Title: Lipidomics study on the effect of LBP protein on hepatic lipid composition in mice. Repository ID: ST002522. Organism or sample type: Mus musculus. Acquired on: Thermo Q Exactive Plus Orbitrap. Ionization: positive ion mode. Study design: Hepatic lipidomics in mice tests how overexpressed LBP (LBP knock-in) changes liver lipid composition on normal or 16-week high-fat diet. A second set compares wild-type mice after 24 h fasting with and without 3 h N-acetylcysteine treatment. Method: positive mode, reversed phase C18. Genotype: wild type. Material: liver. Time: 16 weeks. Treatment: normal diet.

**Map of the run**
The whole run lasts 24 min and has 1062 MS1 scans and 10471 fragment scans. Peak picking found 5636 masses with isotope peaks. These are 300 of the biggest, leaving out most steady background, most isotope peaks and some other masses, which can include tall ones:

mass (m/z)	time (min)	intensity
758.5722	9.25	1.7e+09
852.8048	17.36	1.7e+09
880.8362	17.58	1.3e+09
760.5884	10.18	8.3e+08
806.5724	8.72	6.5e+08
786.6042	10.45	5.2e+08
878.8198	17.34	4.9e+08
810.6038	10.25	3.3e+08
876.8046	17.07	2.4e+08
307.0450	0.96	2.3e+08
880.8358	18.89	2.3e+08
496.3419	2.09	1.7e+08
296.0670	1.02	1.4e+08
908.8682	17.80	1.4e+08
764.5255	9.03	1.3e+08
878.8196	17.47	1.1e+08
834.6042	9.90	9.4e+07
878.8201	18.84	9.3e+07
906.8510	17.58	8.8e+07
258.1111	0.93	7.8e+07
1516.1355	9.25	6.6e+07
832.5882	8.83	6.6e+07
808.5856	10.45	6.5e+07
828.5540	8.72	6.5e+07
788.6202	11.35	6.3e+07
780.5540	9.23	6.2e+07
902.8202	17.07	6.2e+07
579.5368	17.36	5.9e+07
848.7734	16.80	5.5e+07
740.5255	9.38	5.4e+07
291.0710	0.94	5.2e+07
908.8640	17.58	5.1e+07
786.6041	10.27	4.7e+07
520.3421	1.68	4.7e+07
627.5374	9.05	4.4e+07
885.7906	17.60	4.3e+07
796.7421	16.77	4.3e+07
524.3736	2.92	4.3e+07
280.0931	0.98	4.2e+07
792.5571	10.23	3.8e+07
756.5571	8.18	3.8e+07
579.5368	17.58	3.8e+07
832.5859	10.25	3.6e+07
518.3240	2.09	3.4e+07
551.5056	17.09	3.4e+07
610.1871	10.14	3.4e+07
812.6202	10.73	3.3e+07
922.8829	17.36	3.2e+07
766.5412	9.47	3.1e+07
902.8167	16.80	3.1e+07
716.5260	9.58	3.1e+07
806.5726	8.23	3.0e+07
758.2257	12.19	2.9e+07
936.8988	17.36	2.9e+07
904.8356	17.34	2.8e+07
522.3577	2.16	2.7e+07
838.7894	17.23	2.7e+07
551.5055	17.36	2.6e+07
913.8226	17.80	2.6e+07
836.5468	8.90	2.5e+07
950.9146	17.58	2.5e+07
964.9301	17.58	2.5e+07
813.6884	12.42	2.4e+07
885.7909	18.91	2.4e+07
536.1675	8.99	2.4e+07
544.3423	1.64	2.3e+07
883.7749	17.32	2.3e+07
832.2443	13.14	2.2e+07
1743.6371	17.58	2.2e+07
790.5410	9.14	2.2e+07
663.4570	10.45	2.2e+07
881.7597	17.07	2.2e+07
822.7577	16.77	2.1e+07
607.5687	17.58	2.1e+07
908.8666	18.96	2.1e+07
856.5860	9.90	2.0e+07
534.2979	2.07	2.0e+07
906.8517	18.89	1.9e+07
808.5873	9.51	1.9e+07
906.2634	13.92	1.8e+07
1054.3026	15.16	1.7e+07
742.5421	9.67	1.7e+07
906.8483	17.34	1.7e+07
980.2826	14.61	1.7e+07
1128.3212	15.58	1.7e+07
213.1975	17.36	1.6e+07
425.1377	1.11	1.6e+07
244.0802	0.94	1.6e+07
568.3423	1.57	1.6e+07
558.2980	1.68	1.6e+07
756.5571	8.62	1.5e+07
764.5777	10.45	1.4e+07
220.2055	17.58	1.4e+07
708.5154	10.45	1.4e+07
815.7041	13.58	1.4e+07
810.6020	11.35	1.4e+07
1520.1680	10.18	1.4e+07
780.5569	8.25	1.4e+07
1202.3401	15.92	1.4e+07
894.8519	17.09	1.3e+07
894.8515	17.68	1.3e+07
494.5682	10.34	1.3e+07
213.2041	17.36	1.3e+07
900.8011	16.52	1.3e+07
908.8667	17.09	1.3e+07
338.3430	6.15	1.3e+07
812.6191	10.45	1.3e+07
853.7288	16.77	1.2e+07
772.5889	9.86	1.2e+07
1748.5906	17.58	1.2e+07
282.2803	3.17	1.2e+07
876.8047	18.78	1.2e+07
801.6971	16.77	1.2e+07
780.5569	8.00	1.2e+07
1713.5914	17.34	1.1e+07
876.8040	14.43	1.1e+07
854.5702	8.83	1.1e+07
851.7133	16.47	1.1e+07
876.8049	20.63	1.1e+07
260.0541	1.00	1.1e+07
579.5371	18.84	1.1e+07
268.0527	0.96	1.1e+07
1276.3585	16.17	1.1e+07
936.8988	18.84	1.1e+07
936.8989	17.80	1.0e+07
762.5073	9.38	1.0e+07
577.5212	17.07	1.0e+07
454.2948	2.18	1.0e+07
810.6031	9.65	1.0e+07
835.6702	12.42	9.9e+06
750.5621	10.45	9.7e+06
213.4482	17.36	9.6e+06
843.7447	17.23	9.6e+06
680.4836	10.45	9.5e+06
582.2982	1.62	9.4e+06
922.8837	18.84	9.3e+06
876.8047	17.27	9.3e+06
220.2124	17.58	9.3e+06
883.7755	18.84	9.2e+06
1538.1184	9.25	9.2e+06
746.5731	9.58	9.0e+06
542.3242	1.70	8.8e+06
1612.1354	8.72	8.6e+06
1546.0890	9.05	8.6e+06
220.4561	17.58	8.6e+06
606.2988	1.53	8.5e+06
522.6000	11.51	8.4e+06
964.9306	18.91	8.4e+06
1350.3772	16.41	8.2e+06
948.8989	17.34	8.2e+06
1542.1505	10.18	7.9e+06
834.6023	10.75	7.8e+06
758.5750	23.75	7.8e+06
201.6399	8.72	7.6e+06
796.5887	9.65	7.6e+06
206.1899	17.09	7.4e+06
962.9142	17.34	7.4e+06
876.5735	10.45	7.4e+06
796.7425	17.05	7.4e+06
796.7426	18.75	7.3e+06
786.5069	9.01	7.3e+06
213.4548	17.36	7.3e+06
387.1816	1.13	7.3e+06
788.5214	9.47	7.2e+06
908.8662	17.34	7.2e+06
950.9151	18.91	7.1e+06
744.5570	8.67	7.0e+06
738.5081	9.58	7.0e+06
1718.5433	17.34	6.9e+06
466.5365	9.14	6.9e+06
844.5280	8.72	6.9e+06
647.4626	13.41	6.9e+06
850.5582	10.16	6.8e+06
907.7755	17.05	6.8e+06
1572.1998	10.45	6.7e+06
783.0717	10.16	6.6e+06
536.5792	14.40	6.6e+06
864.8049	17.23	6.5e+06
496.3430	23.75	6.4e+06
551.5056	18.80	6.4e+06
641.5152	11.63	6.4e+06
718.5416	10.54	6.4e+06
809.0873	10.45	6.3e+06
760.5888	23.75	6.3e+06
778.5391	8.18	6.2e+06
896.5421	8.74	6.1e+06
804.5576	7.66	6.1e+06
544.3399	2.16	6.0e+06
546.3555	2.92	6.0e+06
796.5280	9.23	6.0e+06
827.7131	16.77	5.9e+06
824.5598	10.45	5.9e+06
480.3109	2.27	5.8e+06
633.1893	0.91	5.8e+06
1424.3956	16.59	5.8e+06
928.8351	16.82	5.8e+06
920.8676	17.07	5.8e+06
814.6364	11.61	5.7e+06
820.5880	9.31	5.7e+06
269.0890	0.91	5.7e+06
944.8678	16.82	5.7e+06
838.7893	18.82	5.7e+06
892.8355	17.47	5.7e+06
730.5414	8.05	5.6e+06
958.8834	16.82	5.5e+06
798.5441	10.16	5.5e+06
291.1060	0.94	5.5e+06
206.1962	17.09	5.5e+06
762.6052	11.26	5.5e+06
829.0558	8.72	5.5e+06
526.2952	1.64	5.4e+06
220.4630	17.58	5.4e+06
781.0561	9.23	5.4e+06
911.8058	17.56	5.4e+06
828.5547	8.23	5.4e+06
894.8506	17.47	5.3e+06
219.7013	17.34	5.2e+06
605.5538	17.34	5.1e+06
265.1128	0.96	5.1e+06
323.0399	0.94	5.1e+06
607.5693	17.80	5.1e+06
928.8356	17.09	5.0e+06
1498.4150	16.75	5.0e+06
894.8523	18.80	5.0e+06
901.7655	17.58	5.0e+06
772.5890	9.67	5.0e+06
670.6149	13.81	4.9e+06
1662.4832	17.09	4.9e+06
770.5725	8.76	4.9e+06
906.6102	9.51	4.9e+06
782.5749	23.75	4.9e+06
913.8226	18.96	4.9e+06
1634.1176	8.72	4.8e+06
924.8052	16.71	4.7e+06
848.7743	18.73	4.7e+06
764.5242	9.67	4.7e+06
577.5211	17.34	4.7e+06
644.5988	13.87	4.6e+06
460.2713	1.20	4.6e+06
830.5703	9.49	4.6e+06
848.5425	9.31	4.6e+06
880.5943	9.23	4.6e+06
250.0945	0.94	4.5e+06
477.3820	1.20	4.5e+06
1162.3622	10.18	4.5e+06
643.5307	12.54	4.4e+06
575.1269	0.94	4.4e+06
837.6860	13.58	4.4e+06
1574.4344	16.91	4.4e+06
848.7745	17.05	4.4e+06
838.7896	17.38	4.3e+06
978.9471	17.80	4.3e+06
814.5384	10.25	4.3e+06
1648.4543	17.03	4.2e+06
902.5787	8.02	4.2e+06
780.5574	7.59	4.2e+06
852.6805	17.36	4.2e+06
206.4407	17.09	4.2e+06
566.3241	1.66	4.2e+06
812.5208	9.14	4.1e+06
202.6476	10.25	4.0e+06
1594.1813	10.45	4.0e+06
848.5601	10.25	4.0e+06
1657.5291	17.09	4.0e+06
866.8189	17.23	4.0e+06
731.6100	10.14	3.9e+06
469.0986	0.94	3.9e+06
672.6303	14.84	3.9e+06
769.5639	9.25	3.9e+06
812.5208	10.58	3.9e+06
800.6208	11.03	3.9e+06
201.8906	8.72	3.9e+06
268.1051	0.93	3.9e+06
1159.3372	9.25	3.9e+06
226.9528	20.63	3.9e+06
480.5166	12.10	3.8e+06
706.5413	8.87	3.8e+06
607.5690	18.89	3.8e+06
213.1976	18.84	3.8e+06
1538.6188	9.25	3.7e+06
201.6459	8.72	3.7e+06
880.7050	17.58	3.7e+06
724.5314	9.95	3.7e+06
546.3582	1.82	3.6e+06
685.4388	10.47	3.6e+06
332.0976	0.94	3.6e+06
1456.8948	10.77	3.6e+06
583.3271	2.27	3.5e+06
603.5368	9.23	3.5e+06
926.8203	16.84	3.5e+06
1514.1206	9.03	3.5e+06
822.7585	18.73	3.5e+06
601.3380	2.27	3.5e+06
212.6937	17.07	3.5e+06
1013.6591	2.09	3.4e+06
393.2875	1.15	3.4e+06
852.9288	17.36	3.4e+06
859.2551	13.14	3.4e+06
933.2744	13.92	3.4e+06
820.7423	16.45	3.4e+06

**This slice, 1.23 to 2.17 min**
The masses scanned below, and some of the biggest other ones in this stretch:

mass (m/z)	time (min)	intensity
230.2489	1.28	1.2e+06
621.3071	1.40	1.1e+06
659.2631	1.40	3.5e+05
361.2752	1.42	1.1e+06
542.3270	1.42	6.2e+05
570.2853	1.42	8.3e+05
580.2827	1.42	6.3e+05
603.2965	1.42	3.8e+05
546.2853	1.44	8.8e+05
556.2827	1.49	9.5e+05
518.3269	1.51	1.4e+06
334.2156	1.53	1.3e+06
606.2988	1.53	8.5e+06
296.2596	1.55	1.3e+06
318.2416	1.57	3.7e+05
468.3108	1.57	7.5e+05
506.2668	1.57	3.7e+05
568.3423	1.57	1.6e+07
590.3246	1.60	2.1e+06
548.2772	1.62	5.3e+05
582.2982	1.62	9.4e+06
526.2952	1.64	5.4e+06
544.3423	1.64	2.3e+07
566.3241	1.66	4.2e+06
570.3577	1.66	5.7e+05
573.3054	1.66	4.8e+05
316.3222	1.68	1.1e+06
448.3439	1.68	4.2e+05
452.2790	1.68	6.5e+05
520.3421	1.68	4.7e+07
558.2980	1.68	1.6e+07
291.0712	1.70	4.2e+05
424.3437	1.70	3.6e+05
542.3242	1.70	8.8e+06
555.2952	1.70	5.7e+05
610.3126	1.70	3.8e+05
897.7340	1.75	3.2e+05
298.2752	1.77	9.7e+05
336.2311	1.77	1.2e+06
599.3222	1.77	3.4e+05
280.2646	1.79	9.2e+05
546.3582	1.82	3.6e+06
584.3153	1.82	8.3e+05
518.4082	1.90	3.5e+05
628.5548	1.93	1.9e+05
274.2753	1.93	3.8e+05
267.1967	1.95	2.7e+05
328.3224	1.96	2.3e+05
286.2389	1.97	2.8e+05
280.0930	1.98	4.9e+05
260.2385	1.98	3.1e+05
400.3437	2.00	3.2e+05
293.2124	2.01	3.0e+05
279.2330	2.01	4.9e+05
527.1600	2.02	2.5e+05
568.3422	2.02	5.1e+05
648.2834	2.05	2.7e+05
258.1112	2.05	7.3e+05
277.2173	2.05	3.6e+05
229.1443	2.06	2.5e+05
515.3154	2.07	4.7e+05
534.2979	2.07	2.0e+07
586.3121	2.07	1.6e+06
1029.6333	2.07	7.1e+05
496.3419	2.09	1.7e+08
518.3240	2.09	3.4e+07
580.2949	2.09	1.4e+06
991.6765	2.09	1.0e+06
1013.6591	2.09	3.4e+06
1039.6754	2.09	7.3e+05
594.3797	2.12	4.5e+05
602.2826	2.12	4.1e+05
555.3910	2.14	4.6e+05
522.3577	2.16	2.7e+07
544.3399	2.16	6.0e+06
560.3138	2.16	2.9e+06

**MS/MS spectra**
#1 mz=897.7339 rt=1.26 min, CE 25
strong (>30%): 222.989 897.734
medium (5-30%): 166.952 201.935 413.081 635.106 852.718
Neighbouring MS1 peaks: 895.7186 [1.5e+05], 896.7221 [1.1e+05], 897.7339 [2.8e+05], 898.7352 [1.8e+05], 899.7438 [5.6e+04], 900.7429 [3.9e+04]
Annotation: Tentative composition C55H102KO6+. This ion alone may not settle the call.

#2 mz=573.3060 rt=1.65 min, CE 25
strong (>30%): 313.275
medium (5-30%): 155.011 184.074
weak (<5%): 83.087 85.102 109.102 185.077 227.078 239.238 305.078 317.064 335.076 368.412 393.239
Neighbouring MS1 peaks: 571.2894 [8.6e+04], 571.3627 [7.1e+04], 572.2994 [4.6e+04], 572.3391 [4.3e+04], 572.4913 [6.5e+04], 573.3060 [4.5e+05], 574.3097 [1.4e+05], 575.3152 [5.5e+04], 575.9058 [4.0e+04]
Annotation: Tentative composition C25H50O12P+. This ion alone may not settle the call.

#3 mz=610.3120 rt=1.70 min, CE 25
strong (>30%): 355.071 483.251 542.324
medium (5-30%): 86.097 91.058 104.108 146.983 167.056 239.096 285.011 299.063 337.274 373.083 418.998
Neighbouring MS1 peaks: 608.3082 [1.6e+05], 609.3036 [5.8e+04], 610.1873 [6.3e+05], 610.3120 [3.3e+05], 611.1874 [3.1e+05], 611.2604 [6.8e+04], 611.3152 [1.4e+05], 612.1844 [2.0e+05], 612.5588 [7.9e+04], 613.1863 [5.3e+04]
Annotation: Reads as siloxane background ion. The spectrum may be mixed.

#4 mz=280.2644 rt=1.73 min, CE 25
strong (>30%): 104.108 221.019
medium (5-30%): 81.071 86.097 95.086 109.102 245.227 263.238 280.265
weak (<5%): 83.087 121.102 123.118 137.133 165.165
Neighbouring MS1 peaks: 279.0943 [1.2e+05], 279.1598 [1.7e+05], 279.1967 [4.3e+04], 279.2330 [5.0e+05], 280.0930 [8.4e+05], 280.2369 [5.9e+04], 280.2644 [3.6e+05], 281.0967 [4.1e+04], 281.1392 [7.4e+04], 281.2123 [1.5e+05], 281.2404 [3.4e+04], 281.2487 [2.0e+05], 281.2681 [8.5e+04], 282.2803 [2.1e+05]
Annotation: Tentative composition C18H34NO+. The spectrum may be mixed.

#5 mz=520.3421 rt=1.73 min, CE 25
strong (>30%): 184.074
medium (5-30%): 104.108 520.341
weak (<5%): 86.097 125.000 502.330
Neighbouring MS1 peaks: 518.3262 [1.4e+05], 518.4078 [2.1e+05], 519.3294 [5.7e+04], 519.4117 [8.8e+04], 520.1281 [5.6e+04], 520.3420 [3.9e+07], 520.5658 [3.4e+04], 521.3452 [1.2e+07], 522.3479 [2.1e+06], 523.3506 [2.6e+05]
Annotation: Fragments are those of a lysophosphatidylcholine. Mass fits LPC 18:2, C26H50NO7P, as [M+H]+.
Fragment ions: 104.108 C5H14NO+ | 184.074 C5H15NO4P+ | 520.341 C26H51NO7P+ (precursor)

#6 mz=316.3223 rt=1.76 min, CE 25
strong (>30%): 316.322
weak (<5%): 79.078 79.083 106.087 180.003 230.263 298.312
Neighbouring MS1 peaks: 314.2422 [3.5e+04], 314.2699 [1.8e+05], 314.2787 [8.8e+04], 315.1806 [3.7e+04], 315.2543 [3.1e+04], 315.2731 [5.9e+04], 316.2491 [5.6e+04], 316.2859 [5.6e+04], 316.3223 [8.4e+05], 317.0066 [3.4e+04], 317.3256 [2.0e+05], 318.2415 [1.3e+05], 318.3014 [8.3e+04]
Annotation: Tentative composition C19H42NO2+.

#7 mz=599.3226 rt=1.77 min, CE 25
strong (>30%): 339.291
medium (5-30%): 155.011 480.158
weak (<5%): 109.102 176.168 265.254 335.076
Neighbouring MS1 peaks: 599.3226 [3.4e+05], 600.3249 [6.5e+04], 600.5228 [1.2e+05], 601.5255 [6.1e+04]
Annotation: Ion formula C27H52O12P+; adduct and structure open.

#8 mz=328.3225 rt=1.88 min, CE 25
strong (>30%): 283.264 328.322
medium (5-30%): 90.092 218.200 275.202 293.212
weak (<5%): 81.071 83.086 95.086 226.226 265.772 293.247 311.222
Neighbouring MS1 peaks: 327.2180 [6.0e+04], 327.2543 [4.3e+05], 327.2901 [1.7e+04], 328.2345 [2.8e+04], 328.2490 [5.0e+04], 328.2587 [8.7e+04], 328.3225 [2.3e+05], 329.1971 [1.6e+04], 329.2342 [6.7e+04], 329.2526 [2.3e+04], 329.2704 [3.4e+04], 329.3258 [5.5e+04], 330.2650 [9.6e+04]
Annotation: Ion formula C20H42NO2+; adduct and structure open.

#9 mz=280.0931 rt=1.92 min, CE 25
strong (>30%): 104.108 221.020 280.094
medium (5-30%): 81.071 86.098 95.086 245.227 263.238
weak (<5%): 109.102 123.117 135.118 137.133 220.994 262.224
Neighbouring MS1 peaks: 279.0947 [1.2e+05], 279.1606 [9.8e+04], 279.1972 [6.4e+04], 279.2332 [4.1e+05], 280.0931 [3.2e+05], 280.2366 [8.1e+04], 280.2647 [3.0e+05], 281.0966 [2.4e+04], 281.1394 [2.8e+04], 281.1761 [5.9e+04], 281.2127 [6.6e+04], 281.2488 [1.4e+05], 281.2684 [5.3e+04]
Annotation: Tentatively Glycero-3-phosphocholine, C[N+](C)(C)CCOP(=O)([O-])OCC(O)CO (C8H20NO6P, [M+Na]+). The spectrum may be mixed.
Possible structures for C8H20NO6P [M+Na]+ (probability): 0.51 Glycero-3-phosphocholine, C[N+](C)(C)CCOP(=O)([O-])OCC(O)CO | 0.07 beta-glycerylphosphocholine, C[N+](C)(C)CCOP(=O)([O-])OC(CO)CO | 0.42 none of these
Fragment ions: 81.071 C6H9+ | 86.098 C5H12N+ (C3H8NaO6P lost) | 95.086 C7H11+ | 104.108 C5H14NO+ (C3H6NaO5P lost) | 109.102 C8H13+ | 221.020 C5H11NaO6P+ (C3H9N lost) | 280.094 C8H20NNaO6P+ (precursor)

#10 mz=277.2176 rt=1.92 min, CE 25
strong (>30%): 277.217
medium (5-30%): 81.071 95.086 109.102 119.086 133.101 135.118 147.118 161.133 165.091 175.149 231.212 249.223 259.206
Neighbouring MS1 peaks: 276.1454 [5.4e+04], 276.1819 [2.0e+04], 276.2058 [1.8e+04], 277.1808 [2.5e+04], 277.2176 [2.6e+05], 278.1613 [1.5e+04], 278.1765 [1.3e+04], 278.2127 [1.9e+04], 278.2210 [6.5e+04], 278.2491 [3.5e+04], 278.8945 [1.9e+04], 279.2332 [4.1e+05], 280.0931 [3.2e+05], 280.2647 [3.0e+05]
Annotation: Losses from the precursor: CO to 249.223, CH2O2 to 231.212. Low-mass fragments fit 147.118 C11H15+, 135.118 C10H15+, 119.086 C9H11+, 109.102 C8H13+, 95.086 C7H11+, 81.071 C6H9+. No formula scored well. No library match.

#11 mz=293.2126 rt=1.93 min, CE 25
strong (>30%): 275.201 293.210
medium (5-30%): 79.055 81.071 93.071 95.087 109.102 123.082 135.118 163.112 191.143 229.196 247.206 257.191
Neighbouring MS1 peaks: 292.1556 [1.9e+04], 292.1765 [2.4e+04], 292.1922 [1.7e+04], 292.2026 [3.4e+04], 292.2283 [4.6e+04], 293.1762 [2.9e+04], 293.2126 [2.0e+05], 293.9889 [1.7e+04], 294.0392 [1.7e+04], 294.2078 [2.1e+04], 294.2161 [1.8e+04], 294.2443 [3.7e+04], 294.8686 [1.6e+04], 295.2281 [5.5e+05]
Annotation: Low-mass fragments fit 135.118 C10H15+, 123.082 C8H11O+, 109.102 C8H13+, 95.087 C7H11+, 93.071 C7H9+, 81.071 C6H9+, 79.055 C6H7+. No formula scored well. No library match.

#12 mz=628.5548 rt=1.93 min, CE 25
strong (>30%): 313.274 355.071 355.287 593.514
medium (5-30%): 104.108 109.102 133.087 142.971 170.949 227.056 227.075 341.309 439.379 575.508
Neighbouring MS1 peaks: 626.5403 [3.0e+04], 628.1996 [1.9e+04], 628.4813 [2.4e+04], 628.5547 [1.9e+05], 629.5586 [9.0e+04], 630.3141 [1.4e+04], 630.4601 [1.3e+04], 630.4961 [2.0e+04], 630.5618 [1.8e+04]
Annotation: Ion formula C37H74NO6+; adduct and structure open.

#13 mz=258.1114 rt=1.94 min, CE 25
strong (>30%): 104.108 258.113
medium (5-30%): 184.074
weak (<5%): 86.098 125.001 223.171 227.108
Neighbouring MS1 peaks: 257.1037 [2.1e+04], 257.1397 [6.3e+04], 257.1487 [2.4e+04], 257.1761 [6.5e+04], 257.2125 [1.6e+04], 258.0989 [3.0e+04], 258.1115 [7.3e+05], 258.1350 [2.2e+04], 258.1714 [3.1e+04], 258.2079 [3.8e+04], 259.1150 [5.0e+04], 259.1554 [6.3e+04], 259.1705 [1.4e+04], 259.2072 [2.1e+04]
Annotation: Candidate ion formulas, none certain: C8H21NO6P+ 0.78; C10H21KNO4+ 0.14. If C8H21NO6P+: assigned product ions: 184.074 C5H15NO4P+, 125.001 C2H6O4P+, 104.108 C5H14NO+. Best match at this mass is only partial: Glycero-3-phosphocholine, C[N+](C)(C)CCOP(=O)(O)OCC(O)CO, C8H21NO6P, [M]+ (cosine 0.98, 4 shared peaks).

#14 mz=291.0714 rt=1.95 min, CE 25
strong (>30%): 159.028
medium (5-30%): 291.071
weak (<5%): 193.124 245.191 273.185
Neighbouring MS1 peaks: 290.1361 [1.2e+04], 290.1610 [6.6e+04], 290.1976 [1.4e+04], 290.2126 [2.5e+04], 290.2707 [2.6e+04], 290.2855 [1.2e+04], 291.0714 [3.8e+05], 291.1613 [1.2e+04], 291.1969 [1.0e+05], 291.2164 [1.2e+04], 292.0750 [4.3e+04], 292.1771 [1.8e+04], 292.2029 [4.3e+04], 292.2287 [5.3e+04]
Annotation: [M+Na]+ of C10H12N4O5, probably Inosine, O=c1nc[nH]c2c1ncn2C1OC(CO)C(O)C1O. Class: Purine nucleosides.
Possible structures for C10H12N4O5 [M+Na]+ (probability): 0.90 Inosine, O=c1nc[nH]c2c1ncn2C1OC(CO)C(O)C1O | 0.10 none of these
Fragment ions: 159.028 C5H4N4NaO+ (C5H8O4 lost) | 291.071 C10H12N4NaO5+ (precursor)

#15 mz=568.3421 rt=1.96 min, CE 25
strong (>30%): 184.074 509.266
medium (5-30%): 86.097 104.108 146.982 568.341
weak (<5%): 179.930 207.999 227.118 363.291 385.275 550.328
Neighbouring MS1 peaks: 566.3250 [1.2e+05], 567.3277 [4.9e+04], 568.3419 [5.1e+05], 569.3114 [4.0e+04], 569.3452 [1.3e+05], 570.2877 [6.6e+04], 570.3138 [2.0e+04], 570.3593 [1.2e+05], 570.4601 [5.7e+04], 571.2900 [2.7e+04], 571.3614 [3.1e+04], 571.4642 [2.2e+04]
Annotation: Probably LPC 22:6, C30H50NO7P, as [M+H]+.
Fragment ions: 86.097 C5H12N+ | 104.108 C5H14NO+ | 184.074 C5H15NO4P+ | 568.341 C30H51NO7P+ (precursor)

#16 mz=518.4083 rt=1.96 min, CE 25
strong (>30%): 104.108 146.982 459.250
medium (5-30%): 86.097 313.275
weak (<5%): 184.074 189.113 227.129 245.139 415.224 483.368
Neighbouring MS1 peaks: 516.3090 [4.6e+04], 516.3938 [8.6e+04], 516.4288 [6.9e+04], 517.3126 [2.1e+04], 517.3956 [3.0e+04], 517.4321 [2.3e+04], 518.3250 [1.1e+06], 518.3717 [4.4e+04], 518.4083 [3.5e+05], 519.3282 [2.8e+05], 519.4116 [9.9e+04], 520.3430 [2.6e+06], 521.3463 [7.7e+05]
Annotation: Tentative composition C28H56NO7+. Some main peaks are unassigned, so the spectrum may be mixed. The spectrum may be mixed.

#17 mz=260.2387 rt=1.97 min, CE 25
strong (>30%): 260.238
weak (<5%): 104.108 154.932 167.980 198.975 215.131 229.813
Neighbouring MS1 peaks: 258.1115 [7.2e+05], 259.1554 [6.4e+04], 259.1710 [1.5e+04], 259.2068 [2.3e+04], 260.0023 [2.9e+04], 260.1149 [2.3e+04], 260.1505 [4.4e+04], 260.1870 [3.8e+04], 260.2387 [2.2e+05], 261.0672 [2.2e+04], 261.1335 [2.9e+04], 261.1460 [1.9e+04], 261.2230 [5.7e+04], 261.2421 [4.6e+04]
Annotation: Tentative composition C18H30N+. This ion alone may not settle the call.

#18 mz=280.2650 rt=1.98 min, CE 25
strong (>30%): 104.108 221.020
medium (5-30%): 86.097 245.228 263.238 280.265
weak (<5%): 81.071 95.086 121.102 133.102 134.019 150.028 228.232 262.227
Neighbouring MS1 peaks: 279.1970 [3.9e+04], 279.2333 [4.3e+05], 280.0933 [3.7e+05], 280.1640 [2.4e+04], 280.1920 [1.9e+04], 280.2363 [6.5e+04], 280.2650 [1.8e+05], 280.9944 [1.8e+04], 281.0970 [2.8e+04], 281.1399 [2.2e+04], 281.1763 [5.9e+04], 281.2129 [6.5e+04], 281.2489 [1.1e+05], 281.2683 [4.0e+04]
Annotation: Tentative composition C18H34NO+. The spectrum may be mixed.

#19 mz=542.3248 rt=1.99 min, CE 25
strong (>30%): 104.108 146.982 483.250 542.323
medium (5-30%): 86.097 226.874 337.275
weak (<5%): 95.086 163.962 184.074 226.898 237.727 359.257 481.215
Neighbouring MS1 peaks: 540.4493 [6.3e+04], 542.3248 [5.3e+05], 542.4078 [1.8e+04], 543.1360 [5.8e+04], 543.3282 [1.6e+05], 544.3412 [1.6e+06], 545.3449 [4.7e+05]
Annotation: This mass peaks at the same time as that of scan 5, and the two masses fit one molecule, C26H50NO7P, as [M+H]+ there and [M+Na]+ here. The ion is then C26H50NNaO7P+.
Fragment ions: 86.097 C5H12N+ | 104.108 C5H14NO+ | 146.982 C2H5NaO4P+ | 337.275 C19H38NaO3+ | 542.323 C26H50NNaO7P+ (precursor)

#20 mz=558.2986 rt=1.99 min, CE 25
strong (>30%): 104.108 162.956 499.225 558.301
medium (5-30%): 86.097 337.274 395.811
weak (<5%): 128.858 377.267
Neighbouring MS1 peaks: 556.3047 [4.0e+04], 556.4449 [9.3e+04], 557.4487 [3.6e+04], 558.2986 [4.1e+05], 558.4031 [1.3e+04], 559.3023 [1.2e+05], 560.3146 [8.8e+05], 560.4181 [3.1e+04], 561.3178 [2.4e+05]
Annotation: This mass peaks at the same time as that of scan 5, and the two masses fit one molecule, C26H50NO7P, as [M+H]+ there and [M+K]+ here. Probably LPC 18:2, C26H50NO7P, as [M+K]+.
Fragment ions: 86.097 C5H12N+ | 104.108 C5H14NO+ | 162.956 C2H5KO4P+ | 499.225 C23H41KO7P+ (C3H9N lost) | 558.301 C26H50KNO7P+ (precursor)

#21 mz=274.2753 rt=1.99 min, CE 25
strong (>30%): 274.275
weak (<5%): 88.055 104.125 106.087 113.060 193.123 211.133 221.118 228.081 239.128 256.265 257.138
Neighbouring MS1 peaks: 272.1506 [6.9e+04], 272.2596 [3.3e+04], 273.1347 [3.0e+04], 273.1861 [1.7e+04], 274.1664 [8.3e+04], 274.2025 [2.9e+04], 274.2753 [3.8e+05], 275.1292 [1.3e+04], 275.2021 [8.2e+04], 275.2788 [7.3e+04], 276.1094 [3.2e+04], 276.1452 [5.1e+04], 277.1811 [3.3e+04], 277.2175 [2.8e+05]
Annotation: Tentative composition C16H36NO2+.

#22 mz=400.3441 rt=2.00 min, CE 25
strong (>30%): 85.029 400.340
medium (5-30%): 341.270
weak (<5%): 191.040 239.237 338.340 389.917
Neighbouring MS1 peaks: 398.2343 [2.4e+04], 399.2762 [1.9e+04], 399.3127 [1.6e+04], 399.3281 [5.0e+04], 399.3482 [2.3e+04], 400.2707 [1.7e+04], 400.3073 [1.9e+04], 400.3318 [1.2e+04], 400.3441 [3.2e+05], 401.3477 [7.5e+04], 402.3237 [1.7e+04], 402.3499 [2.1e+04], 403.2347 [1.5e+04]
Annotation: Low-mass fragments fit 85.029 C4H5O2+. Candidate ion formulas, none certain: C23H46NO4+ 0.59. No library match.

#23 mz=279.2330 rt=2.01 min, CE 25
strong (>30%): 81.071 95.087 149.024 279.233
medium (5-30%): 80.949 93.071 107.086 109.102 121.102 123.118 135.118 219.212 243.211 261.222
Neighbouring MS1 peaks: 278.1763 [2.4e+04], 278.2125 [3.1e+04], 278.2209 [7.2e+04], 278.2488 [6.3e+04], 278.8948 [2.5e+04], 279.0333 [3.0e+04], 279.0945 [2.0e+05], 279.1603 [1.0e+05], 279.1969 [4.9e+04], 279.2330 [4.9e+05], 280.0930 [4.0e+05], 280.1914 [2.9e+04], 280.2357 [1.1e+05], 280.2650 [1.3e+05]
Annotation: Ion formula C18H31O2+; adduct and structure open. Class: Fatty Acyls. May be an in-source fragment.
Fragment ions: 81.071 C6H9+ (C12H22O2 lost) | 93.071 C7H9+ (C11H22O2 lost) | 95.087 C7H11+ (C11H20O2 lost) | 107.086 C8H11+ (C10H20O2 lost) | 109.102 C8H13+ (C10H18O2 lost) | 121.102 C9H13+ (C9H18O2 lost) | 123.118 C9H15+ (C9H16O2 lost) | 135.118 C10H15+ (C8H16O2 lost) | 219.212 C16H27+ (C2H4O2 lost) | 279.233 C18H31O2+ (precursor)

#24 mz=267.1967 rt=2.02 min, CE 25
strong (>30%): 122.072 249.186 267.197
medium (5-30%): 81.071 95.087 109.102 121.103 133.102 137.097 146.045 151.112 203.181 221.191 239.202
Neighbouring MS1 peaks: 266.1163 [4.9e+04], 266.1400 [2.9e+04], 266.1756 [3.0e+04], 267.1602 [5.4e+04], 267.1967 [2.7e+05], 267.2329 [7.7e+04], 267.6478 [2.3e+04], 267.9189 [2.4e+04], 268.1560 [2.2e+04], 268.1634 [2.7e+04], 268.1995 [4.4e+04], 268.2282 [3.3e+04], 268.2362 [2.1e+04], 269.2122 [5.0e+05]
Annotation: Ion formula C16H27O3+; adduct and structure open.
Fragment ions: 81.071 C6H9+ (C10H18O3 lost) | 95.087 C7H11+ (C9H16O3 lost) | 109.102 C8H13+ (C8H14O3 lost) | 121.103 C9H13+ (C7H14O3 lost) | 133.102 C10H13+ (C6H14O3 lost) | 137.097 C9H13O+ (C7H14O2 lost) | 151.112 C10H15O+ (C6H12O2 lost) | 203.181 C15H23+ (CH2O2 + H2O lost) | 221.191 C15H25O+ (CH2O2 lost) | 239.202 C15H27O2+ (CO lost) | 267.197 C16H27O3+ (precursor)

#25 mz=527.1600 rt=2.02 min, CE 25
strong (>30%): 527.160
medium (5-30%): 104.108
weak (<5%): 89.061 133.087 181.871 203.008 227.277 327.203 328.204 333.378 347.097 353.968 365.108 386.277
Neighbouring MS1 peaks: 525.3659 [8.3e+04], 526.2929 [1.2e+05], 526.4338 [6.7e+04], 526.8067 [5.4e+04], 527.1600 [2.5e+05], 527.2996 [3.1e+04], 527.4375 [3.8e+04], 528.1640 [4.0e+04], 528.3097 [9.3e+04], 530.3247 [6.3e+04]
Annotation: Ion formula C18H32NaO16+; adduct and structure open. A better scan would help confirm this.

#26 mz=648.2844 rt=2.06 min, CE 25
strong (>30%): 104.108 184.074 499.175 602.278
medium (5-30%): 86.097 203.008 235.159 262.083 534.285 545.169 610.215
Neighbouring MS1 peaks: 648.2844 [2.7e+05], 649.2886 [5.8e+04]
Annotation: Low-mass fragments fit 104.108 C5H14NO+, 86.097 C5H12N+. Possible markers: 104.108 (choline). No formula scored well. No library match.

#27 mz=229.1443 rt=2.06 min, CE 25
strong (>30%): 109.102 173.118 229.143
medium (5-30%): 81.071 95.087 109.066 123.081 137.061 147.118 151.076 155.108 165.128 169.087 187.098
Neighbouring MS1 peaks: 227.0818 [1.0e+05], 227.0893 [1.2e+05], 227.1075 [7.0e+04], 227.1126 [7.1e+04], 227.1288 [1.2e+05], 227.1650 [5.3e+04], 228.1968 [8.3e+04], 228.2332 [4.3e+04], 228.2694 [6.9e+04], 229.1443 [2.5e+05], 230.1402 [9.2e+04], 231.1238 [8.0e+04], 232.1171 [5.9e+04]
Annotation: Losses from the precursor: C3H6 to 187.098, CH2O2 + H2O to 165.128. Candidate ion formulas, none certain: C12H21O4+ 0.83. Top candidate: [M+H]+ of C12H20O4. If C12H21O4+: assigned product ions: 187.098 C9H15O4+, 173.118 C9H17O3+, 169.087 C9H13O3+, 165.128 C11H17O+, 155.108 C9H15O2+, 151.076 C9H11O2+, 147.118 C11H15+, 123.081 C8H11O+, 109.102 C8H13+, 109.066 C7H9O+, 95.087 C7H11+, 81.071 C6H9+. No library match.

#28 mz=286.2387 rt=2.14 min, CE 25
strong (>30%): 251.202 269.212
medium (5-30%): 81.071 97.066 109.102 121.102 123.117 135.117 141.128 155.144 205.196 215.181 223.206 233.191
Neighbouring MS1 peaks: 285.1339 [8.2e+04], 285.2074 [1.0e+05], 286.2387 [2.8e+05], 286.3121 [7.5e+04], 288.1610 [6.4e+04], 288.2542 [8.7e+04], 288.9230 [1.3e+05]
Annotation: Likely formula C16H28O3 ([M+NH4]+, ion C16H32NO3+).

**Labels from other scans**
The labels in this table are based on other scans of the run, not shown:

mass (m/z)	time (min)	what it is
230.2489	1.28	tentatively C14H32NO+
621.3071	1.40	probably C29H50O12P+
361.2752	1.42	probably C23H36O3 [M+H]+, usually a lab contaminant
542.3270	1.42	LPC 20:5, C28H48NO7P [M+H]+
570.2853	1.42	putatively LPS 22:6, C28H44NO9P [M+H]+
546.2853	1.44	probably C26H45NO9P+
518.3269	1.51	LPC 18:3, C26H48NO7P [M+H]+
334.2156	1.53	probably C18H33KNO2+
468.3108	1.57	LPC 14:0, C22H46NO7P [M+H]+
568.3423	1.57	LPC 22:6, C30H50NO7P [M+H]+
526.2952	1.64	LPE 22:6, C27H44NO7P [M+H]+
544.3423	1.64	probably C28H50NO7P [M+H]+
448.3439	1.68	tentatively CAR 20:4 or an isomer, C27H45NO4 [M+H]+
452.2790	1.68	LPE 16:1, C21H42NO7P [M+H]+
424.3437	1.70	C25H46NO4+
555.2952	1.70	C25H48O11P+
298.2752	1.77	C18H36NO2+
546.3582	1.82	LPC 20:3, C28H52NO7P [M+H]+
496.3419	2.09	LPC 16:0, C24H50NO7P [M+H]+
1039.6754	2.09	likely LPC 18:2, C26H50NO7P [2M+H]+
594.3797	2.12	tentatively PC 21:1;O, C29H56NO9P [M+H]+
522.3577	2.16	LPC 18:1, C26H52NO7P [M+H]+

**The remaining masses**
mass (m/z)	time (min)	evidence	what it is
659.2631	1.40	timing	probably [M+K]+ of the molecule that gives 621.3071 (C29H49O12P)
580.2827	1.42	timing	probably [M+K]+ of the molecule that gives 542.3270 (LPC 20:5)
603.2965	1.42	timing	probably [M+H-H2O]+ of the molecule that gives 621.3071 (C29H49O12P)
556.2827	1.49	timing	probably [M+K]+ of the molecule that gives 518.3269 (LPC 18:3)
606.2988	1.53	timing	probably [M+K]+ of the molecule that gives 568.3423 (LPC 22:6)
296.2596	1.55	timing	probably [M+H]+ of the molecule that gives 334.2156 (C18H33NO2)
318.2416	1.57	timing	probably [M+Na]+ of the molecule that gives 334.2156 (C18H33NO2)
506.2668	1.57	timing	probably [M+K]+ of the molecule that gives 468.3108 (LPC 14:0)
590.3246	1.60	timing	probably [M+Na]+ of the molecule that gives 568.3423 (LPC 22:6)
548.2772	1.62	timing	probably [M+Na]+ of the molecule that gives 526.2952 (LPE 22:6)
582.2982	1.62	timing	probably [M+K]+ of the molecule that gives 544.3423 (C28H50NO7P)
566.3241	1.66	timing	probably [M+Na]+ of the molecule that gives 544.3423 (C28H50NO7P)
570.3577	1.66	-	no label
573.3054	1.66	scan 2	tentatively C25H50O12P+
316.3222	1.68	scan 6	tentatively C19H42NO2+
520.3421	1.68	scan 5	LPC 18:2, C26H50NO7P [M+H]+
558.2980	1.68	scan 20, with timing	probably [M+K]+ of the molecule that gives 520.3421 (LPC 18:2)
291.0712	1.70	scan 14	likely Inosine, C10H12N4O5 [M+Na]+
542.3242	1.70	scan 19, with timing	probably [M+Na]+ of the molecule that gives 520.3421 (LPC 18:2)
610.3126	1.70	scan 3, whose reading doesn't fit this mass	no label
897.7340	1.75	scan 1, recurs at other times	tentatively C55H102KO6+ (perhaps background, or a peak's tail)
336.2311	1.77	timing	probably [M+K]+ of the molecule that gives 298.2752 (C18H35NO2)
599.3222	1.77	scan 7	probably C27H52O12P+
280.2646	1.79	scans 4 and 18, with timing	probably [M+H-H2O]+ of the molecule that gives 298.2752 (C18H35NO2)
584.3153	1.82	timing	probably [M+K]+ of the molecule that gives 546.3582 (LPC 20:3)
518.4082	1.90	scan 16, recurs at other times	tentatively C28H56NO7+ (the spectrum may be mixed) (perhaps background, or a peak's tail)
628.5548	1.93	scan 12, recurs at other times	probably C37H74NO6+ (perhaps background, or a peak's tail)
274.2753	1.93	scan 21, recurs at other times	tentatively C16H36NO2+ (perhaps background, or a peak's tail)
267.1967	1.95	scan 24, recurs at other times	C16H27O3+ (perhaps background, or a peak's tail)
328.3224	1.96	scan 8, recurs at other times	probably C20H42NO2+ (perhaps background, or a peak's tail)
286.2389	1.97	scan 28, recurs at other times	probably C16H28O3 [M+NH4]+ (perhaps background, or a peak's tail)
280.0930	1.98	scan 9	tentatively Glycero-3-phosphocholine, C8H20NO6P [M+Na]+ (the spectrum may be mixed)
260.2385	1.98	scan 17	tentatively C18H30N+
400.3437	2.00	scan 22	no label
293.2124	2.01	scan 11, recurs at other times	no label (perhaps background, or a peak's tail)
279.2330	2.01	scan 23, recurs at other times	C18H31O2+ (perhaps background, or a peak's tail)
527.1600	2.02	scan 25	probably C18H32NaO16+
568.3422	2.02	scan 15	likely LPC 22:6, C30H50NO7P [M+H]+
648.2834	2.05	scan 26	no label
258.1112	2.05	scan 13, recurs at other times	no label (perhaps background, or a peak's tail)
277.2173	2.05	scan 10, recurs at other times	no label (perhaps background, or a peak's tail)
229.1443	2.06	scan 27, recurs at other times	no label (perhaps background, or a peak's tail)
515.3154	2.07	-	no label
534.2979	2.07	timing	probably [M+K]+ of the molecule that gives 496.3419 (LPC 16:0)
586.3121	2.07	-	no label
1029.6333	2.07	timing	probably [2M+K]+ of the molecule that gives 496.3419 (LPC 16:0)
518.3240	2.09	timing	probably [M+Na]+ of the molecule that gives 496.3419 (LPC 16:0)
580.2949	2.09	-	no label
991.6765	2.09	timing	probably [2M+H]+ of the molecule that gives 496.3419 (LPC 16:0)
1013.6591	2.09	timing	probably [2M+Na]+ of the molecule that gives 496.3419 (LPC 16:0)
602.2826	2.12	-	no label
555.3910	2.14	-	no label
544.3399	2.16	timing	probably [M+Na]+ of the molecule that gives 522.3577 (LPC 18:1)
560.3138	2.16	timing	probably [M+K]+ of the molecule that gives 522.3577 (LPC 18:1)

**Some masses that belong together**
- At 1.40 min, 3 masses probably come from one molecule, C29H49O12P: 621.3071 [M+H]+, 659.2631 [M+K]+ and 603.2965 [M+H-H2O]+.
- At 1.42 min, 2 masses probably come from one molecule, LPC 20:5 (C28H48NO7P): 542.3270 [M+H]+ and 580.2827 [M+K]+.
- At 1.51 min, 2 masses probably come from one molecule, LPC 18:3 (C26H48NO7P): 518.3269 [M+H]+ and 556.2827 [M+K]+.
- At 1.53 min, 3 masses probably come from one molecule, C18H33NO2: 334.2156 [M+K]+, 296.2596 [M+H]+ and 318.2416 [M+Na]+.
- At 1.57 min, 3 masses probably come from one molecule, LPC 22:6 (C30H50NO7P): 568.3423 [M+H]+, 590.3246 [M+Na]+ and 606.2988 [M+K]+.
- At 1.57 min, 2 masses probably come from one molecule, LPC 14:0 (C22H46NO7P): 468.3108 [M+H]+ and 506.2668 [M+K]+.
- At 1.64 min, 2 masses probably come from one molecule, LPE 22:6 (C27H44NO7P): 526.2952 [M+H]+ and 548.2772 [M+Na]+.
- At 1.64 min, 3 masses probably come from one molecule, C28H50NO7P: 544.3423 [M+H]+, 566.3241 [M+Na]+ and 582.2982 [M+K]+.
- At 1.68 min, 3 masses probably come from one molecule, LPC 18:2 (C26H50NO7P): 520.3421 [M+H]+, 542.3242 [M+Na]+ and 558.2980 [M+K]+.
- At 1.77 min, 3 masses probably come from one molecule, C18H35NO2: 298.2752 [M+H]+, 336.2311 [M+K]+ and 280.2646 [M+H-H2O]+.
- At 1.82 min, 2 masses probably come from one molecule, LPC 20:3 (C28H52NO7P): 546.3582 [M+H]+ and 584.3153 [M+K]+.
- At 2.09 min, 6 masses probably come from one molecule, LPC 16:0 (C24H50NO7P): 496.3419 [M+H]+, 518.3240 [M+Na]+, 534.2979 [M+K]+, 991.6765 [2M+H]+, 1013.6591 [2M+Na]+ and 1029.6333 [2M+K]+.
- At 2.16 min, 3 masses probably come from one molecule, LPC 18:1 (C26H52NO7P): 522.3577 [M+H]+, 544.3399 [M+Na]+ and 560.3138 [M+K]+.